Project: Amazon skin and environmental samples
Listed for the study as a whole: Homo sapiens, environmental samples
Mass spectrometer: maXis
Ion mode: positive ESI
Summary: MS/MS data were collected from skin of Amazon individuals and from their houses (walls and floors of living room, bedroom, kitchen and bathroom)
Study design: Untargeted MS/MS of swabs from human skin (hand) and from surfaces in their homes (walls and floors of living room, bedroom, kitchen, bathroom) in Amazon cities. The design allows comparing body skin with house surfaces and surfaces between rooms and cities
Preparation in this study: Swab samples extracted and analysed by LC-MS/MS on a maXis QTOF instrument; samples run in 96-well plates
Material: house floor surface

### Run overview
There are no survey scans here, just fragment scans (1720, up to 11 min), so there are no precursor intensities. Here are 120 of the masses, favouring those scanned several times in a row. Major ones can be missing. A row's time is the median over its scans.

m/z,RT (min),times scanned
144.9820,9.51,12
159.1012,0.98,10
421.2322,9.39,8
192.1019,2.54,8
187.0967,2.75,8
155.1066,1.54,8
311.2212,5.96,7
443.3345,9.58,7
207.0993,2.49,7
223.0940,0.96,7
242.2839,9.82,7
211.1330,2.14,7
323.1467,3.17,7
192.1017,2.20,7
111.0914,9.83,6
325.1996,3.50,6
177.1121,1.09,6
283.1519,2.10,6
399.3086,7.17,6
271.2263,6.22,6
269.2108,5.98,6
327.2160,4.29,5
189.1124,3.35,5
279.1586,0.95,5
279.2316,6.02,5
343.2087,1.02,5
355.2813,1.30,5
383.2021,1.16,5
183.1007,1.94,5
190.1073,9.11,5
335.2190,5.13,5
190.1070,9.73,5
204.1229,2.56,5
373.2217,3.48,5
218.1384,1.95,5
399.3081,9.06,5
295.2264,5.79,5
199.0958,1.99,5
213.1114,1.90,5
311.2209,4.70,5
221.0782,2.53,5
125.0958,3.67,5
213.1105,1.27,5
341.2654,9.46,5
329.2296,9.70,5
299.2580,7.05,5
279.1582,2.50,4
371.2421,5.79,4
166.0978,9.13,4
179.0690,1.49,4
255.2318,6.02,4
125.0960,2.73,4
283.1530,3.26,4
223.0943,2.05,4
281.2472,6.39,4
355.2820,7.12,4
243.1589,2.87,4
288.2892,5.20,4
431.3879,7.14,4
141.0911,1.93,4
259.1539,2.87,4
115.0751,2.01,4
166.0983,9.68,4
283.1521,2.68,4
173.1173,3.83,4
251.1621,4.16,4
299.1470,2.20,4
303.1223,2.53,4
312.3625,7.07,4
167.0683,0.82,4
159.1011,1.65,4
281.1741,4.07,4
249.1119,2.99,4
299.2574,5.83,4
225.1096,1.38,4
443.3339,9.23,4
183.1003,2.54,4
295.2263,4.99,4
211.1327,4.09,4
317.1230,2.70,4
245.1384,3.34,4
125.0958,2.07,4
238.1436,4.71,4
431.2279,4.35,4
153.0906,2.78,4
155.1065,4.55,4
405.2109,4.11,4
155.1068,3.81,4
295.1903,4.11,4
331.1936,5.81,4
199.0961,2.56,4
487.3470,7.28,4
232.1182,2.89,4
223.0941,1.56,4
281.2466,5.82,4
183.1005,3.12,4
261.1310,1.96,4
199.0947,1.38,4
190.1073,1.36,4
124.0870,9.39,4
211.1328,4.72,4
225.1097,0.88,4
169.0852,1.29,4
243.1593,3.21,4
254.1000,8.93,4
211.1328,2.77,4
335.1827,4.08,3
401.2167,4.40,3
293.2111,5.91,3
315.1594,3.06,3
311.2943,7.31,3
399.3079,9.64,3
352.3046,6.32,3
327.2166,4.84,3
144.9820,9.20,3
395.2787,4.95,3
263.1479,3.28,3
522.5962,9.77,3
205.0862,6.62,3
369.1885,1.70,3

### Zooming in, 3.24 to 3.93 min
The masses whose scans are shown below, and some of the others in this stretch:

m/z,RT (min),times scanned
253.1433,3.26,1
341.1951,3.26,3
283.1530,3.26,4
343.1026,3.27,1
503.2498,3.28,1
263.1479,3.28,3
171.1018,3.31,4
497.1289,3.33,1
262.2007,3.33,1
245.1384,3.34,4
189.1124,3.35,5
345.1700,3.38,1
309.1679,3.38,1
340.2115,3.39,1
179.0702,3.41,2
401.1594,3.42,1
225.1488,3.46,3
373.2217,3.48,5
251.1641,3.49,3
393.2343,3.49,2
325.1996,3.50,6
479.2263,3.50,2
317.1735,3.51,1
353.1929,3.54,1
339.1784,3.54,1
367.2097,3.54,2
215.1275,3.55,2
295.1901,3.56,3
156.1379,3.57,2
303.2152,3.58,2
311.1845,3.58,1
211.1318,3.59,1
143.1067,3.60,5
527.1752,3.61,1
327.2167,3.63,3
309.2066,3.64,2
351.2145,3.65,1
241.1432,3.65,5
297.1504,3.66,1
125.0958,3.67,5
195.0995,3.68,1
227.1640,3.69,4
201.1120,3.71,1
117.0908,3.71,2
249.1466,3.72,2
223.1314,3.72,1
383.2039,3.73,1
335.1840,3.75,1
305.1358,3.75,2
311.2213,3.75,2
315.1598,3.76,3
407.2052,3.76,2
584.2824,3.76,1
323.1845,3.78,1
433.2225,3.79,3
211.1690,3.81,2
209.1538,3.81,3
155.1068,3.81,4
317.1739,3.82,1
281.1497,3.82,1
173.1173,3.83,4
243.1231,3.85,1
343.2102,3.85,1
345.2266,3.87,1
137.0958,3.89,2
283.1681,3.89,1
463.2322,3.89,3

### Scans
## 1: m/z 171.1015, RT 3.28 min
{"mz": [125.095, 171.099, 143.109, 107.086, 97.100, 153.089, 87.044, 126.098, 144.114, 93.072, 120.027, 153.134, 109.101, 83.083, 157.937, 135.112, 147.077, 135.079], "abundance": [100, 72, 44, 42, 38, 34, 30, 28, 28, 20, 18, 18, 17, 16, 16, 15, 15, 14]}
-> Mass differences fit CH2O2 to 125.095, CH2O2 + H2O to 107.086, C2H2O3 to 97.100. Fragments with one fitting formula: 109.101 C8H13+, 107.086 C8H11+, 87.044 C4H7O2+.

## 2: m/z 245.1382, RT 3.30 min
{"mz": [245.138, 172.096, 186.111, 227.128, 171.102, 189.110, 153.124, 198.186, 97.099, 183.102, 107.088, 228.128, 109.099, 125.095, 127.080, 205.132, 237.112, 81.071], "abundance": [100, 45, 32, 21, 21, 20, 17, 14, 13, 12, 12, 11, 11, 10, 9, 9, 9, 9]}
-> Ion formula C12H21O5+; adduct and structure open. This scan alone may not settle the call. Some main peaks are unassigned, so the spectrum may be mixed.

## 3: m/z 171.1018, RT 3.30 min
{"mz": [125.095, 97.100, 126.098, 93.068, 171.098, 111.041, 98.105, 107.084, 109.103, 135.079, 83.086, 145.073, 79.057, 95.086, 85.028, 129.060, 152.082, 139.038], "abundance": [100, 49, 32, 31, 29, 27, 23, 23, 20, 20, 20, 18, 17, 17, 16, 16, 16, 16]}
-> Ion formula C9H15O3+; adduct and structure open. Some main peaks are unassigned, so the spectrum may be mixed.

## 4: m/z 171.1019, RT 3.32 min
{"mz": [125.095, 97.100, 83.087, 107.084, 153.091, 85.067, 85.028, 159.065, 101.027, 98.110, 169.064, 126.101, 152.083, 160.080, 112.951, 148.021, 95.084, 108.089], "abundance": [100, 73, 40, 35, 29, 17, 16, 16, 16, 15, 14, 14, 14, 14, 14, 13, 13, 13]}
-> Ion formula C9H15O3+; adduct and structure open.

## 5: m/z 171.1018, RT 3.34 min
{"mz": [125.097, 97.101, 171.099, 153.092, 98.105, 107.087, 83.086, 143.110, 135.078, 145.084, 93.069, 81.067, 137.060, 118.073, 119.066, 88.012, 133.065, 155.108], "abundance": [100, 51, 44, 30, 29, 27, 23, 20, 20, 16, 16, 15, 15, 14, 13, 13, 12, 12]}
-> Ion formula C9H15O3+; adduct and structure open.

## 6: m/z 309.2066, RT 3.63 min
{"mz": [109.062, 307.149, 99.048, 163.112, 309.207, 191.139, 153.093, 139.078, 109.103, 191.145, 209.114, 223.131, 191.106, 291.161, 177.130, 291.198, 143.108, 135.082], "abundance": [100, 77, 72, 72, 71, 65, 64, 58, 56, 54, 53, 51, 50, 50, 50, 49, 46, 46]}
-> Ion formula probably C18H29O4+. Some main peaks are unassigned, so the spectrum may be mixed.

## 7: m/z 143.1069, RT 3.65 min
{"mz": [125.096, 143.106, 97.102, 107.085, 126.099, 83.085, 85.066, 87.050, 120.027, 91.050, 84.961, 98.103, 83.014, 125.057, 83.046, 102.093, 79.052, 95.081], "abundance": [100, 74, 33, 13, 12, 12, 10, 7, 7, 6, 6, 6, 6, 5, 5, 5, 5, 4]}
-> C8H15O2+; most likely C8H14O2 as [M+H]+. No structure assigned. This scan alone may not settle the call. Confidence 0.92.
Peak assignments: 83.085: C6H11+ loss of C2H4O2; 97.102: C7H13+ loss of CH2O2; 107.085: C8H11+ loss of 2 H2O; 125.096: C8H13O+ loss of H2O; 143.106: C8H15O2+ (precursor)
Chance of each structure for C8H14O2 [M+H]+: gamma-Octanolactone, CCCCC1CCC(=O)O1 (9%); 3,6-Octanedione, CCC(=O)CCC(=O)CC (4%); 6-methylheptane-2,5-dione, CC(=O)CCC(=O)C(C)C (3%); 3-methylheptane-2,6-dione, CC(=O)CCC(C)C(C)=O (3%); 2,5-Octanedione, CCCC(=O)CCC(C)=O (3%); something else (78%)

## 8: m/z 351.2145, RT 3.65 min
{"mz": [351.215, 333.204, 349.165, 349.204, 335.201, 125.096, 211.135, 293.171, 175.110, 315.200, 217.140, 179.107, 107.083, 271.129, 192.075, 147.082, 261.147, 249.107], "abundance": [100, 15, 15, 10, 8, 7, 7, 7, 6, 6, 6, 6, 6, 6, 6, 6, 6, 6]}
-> Ion formula probably C20H31O5+. This scan alone may not settle the call.

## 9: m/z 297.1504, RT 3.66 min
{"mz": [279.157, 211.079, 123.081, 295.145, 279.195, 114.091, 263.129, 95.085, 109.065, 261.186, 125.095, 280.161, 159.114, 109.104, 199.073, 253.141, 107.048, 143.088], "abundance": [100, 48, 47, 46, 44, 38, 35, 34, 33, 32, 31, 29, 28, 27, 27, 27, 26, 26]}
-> Ion formula probably C19H21O3+. This scan alone may not settle the call. Some main peaks are unassigned, so the spectrum may be mixed.

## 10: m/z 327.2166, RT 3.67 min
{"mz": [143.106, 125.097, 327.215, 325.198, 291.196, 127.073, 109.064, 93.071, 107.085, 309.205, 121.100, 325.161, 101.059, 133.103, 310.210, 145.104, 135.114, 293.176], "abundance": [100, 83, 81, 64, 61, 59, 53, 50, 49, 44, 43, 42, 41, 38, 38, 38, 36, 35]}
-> Ion formula probably C18H31O5+. Confidence 0.89.
Peak assignments: 93.071: C7H9+; 101.059: C5H9O2+; 107.085: C8H11+; 109.064: C7H9O+; 121.100: C9H13+; 125.097: C8H13O+; 143.106: C8H15O2+; 291.196: C18H27O3+ loss of 2 H2O; 293.176: C17H25O4+; 309.205: C18H29O4+ loss of H2O; 327.215: C18H31O5+ (precursor)
Chance of each structure for C18H30O5 [M+H]+: CC1CCC2C(C)C(CCCO)OC3OC4(C)CCC1C32OO4 (17%); something else (83%)

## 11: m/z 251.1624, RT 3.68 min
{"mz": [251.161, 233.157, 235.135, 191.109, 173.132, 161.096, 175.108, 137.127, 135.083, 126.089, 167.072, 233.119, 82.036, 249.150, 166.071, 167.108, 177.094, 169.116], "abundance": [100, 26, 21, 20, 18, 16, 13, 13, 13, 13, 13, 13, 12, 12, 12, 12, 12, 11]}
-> Ion formula probably C13H24NaO3+. This scan alone may not settle the call.

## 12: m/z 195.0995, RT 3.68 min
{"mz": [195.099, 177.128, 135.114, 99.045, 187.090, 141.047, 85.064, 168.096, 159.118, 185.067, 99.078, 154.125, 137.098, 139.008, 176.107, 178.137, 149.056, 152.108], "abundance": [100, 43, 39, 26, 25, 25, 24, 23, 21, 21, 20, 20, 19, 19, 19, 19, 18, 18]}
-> Ion formula probably C9H16NaO3+. This scan alone may not settle the call.

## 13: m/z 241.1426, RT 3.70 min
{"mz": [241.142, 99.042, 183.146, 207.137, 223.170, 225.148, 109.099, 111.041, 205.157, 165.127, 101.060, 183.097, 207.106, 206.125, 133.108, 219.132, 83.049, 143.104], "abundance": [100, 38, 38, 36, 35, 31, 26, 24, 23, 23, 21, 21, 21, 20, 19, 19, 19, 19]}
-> Ion formula probably C13H21O4+. This scan alone may not settle the call. Some main peaks are unassigned, so the spectrum may be mixed.

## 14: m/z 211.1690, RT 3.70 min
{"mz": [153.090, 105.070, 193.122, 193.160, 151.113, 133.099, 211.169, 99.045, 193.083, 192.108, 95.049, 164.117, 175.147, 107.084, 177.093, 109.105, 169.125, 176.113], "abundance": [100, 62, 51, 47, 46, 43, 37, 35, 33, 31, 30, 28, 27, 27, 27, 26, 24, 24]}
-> Ion formula C13H23O2+; adduct and structure open. Some main peaks are unassigned, so the spectrum may be mixed.

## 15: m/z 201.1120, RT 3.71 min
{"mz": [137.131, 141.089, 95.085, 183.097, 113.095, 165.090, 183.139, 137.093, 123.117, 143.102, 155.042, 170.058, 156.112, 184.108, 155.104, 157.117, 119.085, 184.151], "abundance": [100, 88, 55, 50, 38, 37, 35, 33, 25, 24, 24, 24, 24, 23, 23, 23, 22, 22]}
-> Mass differences fit 2 H2O to 165.090. Fragments with one fitting formula: 123.117 C9H15+, 95.085 C7H11+.

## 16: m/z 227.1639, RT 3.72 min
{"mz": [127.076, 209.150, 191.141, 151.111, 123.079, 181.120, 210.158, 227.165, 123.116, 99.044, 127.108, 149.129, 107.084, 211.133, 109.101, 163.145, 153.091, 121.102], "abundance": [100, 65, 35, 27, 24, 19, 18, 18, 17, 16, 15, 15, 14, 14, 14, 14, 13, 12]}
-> Ion formula C13H23O3+; adduct and structure open.

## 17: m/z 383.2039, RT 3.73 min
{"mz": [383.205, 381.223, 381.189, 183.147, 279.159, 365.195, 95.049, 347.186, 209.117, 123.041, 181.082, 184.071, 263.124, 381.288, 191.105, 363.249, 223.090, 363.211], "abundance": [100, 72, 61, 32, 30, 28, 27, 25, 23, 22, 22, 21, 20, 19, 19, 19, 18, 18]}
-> Ion formula probably C18H32NaO7+. The call may need more than this one scan.

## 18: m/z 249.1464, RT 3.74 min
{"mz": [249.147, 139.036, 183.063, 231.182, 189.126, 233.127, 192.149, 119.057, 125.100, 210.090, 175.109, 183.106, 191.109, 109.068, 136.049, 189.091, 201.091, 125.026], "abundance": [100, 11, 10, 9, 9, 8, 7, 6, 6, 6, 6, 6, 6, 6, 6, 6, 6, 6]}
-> Tentatively Methyl dihydrojasmonate, CCCCCC1C(=O)CCC1CC(=O)OC (C13H22O3, [M+Na]+).

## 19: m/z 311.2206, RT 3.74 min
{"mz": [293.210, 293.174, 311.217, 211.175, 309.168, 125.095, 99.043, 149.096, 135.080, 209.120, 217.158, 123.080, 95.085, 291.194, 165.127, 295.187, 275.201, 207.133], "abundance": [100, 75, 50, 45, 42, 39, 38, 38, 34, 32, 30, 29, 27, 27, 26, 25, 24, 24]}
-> Ion formula C18H31O4+; adduct and structure open. This scan alone may not settle the call.

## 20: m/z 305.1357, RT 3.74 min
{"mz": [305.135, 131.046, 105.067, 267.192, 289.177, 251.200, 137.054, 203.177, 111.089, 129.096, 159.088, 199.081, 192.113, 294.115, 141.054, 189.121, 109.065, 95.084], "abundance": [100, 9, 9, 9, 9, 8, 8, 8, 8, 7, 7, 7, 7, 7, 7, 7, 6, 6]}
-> Ion formula probably C15H22NaO5+. This scan alone may not settle the call.

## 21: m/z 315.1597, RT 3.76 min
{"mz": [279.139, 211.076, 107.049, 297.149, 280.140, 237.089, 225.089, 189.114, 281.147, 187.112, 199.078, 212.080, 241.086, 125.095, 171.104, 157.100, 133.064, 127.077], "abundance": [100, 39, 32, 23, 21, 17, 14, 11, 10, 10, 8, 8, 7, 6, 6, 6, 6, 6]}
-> Tentatively Oc1ccc2cc1Oc1ccc(cc1)CCC(O)CC(O)CC2 or a related isomer (C19H22O4, [M+H]+). Confidence 0.51.
Peak assignments: 107.049: C7H7O+; 133.064: C9H9O+; 157.100: C12H13+; 187.112: C13H15O+; 211.076: C14H11O2+; 241.086: C15H13O3+ loss of C4H10O; 279.139: C19H19O2+ loss of 2 H2O; 297.149: C19H21O3+ loss of H2O
Chance of each structure for C19H22O4 [M+H]+: Oc1ccc2cc1Oc1ccc(cc1)CCC(O)CC(O)CC2 (30%); Oc1ccc2cc1-c1cc(ccc1O)CCC(O)CC(O)CC2 (17%); Oc1ccc2cc1Oc1ccc(cc1)C(O)CCCC(O)CC2 (4%); something else (49%)

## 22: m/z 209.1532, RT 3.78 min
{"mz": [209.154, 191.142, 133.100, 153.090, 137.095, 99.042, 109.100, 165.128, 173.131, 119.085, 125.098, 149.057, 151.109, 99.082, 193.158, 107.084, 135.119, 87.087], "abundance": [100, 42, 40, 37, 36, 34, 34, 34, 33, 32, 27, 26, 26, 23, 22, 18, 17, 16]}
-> Ion formula C13H21O2+; adduct and structure open. This scan alone may not settle the call.

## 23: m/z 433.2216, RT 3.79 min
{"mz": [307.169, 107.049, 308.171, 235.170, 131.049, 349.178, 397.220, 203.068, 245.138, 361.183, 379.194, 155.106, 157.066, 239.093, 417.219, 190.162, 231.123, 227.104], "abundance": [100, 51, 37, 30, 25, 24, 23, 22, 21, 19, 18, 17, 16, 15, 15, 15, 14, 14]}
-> Ion formula probably C24H33O7+. This scan alone may not settle the call.

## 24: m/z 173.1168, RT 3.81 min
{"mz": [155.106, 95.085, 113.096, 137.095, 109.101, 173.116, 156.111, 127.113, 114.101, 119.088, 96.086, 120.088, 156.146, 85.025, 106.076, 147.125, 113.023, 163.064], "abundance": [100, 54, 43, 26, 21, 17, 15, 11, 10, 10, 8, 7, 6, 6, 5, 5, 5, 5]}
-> C9H17O3+; most likely C9H16O3 as [M+H]+. No structure assigned. Confidence 0.89.
Peak assignments: 95.085: C7H11+ loss of C2H6O3; 109.101: C8H13+ loss of CH2O2 + H2O; 113.096: C7H13O+ loss of C2H4O2; 127.113: C8H15O+ loss of CH2O2; 137.095: C9H13O+ loss of 2 H2O; 155.106: C9H15O2+ loss of H2O; 173.116: C9H17O3+ (precursor)

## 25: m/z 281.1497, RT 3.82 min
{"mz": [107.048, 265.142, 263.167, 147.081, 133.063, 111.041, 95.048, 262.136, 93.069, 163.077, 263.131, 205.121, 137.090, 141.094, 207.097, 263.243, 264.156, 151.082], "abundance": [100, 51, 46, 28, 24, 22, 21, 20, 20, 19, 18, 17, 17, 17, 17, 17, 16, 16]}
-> Fragments with one fitting formula: 93.069 C7H9+.

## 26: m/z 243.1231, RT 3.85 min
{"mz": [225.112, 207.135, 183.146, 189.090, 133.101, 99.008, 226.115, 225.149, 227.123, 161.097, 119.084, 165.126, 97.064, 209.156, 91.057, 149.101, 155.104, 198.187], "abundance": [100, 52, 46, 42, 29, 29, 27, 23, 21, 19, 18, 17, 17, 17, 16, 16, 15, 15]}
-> Ion formula probably C12H19O5+.

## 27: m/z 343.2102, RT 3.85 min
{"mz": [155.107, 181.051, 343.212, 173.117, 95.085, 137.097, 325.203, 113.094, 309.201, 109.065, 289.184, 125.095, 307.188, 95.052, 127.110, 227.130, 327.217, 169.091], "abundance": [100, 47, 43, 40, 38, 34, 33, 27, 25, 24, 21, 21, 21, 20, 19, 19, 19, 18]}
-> Ion formula probably C18H31O6+. This scan alone may not settle the call.

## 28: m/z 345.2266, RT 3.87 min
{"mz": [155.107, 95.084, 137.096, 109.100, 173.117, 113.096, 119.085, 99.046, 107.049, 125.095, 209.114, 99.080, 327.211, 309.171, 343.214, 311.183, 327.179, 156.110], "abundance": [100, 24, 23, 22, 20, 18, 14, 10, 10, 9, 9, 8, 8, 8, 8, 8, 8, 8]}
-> Elutes with scan 24, and together they fit one molecule, C9H16O3, as [M+H]+ there and [2M+H]+ here. So this ion is probably C18H33O6+.
Peak assignments: 99.080: C6H11O+; 107.049: C7H7O+; 113.096: C7H13O+; 119.085: C9H11+; 137.096: C9H13O+; 155.107: C9H15O2+; 173.117: C9H17O3+

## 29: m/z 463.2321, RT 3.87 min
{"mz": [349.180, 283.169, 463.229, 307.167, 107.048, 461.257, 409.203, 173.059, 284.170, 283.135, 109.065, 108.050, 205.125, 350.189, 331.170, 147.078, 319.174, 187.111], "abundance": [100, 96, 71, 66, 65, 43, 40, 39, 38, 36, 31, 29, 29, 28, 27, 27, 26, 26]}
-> Mass differences fit C6H12O6 to 283.169. Fragments with one fitting formula: 109.065 C7H9O+.

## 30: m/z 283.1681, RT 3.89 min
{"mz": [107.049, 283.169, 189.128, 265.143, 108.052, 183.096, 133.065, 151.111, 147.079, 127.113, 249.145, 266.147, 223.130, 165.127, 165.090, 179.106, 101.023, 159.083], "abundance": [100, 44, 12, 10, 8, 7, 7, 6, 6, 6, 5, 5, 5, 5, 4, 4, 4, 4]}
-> Ion formula probably C19H23O2+. This scan alone may not settle the call. Confidence 0.85.
Peak assignments: 107.049: C7H7O+; 127.113: C8H15O+; 133.065: C9H9O+; 147.079: C10H11O+; 151.111: C10H15O+; 165.090: C10H13O2+; 165.127: C11H17O+; 179.106: C11H15O2+; 189.128: C13H17O+ loss of C6H6O; 283.169: C19H23O2+ (precursor)

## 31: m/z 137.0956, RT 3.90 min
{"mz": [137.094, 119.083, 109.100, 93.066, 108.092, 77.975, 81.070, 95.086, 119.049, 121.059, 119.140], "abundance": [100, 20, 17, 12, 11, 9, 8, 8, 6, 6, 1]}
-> Appears at about the same time as scan 24, and the two masses fit one molecule, C9H16O3, as [M+H]+ there and [M+H-2H2O]+ here. From this scan alone: Mass differences fit CO to 109.100, C2H2O to 95.086. Fragments with one fitting formula: 95.086 C7H11+, 81.070 C6H9+.

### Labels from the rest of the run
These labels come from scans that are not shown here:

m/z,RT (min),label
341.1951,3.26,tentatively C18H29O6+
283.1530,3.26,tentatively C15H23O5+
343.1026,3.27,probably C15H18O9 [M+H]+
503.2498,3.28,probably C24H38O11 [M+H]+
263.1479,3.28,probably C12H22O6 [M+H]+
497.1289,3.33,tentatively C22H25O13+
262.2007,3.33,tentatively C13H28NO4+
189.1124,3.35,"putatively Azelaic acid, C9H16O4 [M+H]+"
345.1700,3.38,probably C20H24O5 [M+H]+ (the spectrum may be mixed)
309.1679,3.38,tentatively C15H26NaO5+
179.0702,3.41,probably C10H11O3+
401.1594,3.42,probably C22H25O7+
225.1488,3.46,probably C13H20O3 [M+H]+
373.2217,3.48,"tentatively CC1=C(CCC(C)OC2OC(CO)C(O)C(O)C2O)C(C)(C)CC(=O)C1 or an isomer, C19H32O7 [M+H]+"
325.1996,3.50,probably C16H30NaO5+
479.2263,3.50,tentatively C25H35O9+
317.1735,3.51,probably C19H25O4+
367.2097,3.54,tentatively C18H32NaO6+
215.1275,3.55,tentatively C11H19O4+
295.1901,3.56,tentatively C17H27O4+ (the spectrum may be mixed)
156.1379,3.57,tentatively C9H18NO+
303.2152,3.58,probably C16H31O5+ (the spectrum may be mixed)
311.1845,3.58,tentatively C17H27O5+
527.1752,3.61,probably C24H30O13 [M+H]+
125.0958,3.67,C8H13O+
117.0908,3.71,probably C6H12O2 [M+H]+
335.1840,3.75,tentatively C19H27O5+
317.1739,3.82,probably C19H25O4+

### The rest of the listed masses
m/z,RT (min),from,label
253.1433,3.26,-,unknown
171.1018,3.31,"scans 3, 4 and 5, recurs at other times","probably C9H15O3+ (the spectrum may be mixed) (perhaps background, or a peak's tail)"
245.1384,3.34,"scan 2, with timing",probably [M+H-H2O]+ of the molecule that gives 263.1479 (C12H22O6)
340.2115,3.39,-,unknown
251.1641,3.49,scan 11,tentatively C13H24NaO3+
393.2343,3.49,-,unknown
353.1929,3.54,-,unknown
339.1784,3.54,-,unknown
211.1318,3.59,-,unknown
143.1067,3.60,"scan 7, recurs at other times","probably C8H14O2 [M+H]+ (perhaps background, or a peak's tail)"
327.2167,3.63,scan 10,tentatively C18H31O5+
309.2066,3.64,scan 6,tentatively C18H29O4+ (the spectrum may be mixed)
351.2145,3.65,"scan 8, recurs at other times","tentatively C20H31O5+ (perhaps background, or a peak's tail)"
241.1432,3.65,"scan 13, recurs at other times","tentatively C13H21O4+ (the spectrum may be mixed) (perhaps background, or a peak's tail)"
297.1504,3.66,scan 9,tentatively C19H21O3+ (the spectrum may be mixed)
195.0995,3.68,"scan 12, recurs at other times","tentatively C9H16NaO3+ (perhaps background, or a peak's tail)"
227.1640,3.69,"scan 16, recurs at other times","probably C13H23O3+ (perhaps background, or a peak's tail)"
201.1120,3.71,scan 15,unknown
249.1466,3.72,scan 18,"tentatively Methyl dihydrojasmonate, C13H22O3 [M+Na]+"
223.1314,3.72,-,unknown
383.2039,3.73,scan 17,tentatively C18H32NaO7+
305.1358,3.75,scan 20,tentatively C15H22NaO5+
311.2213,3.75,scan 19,probably C18H31O4+
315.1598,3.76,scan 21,"tentatively Oc1ccc2cc1Oc1ccc(cc1)CCC(O)CC(O)CC2 or an isomer, C19H22O4 [M+H]+"
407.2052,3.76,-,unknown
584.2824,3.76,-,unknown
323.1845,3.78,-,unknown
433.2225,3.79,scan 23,tentatively C24H33O7+
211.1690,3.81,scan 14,probably C13H23O2+ (the spectrum may be mixed)
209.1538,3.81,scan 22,probably C13H21O2+
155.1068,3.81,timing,probably [M+H-H2O]+ of the molecule that gives 173.1173 (C9H16O3)
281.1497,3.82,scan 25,unknown
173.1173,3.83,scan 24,probably C9H16O3 [M+H]+
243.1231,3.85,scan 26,tentatively C12H19O5+
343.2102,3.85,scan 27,tentatively C18H31O6+
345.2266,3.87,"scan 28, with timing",probably [2M+H]+ of the molecule that gives 173.1173 (C9H16O3)
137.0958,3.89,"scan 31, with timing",probably [M+H-2H2O]+ of the molecule that gives 173.1173 (C9H16O3)
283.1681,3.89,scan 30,tentatively C19H23O2+
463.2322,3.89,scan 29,unknown

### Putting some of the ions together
- At 3.28 min, 2 masses probably come from one molecule, C12H22O6: 263.1479 [M+H]+ and 245.1384 [M+H-H2O]+.
- At 3.83 min, 4 masses probably come from one molecule, C9H16O3: 173.1173 [M+H]+, 155.1068 [M+H-H2O]+, 137.0958 [M+H-2H2O]+ and 345.2266 [2M+H]+.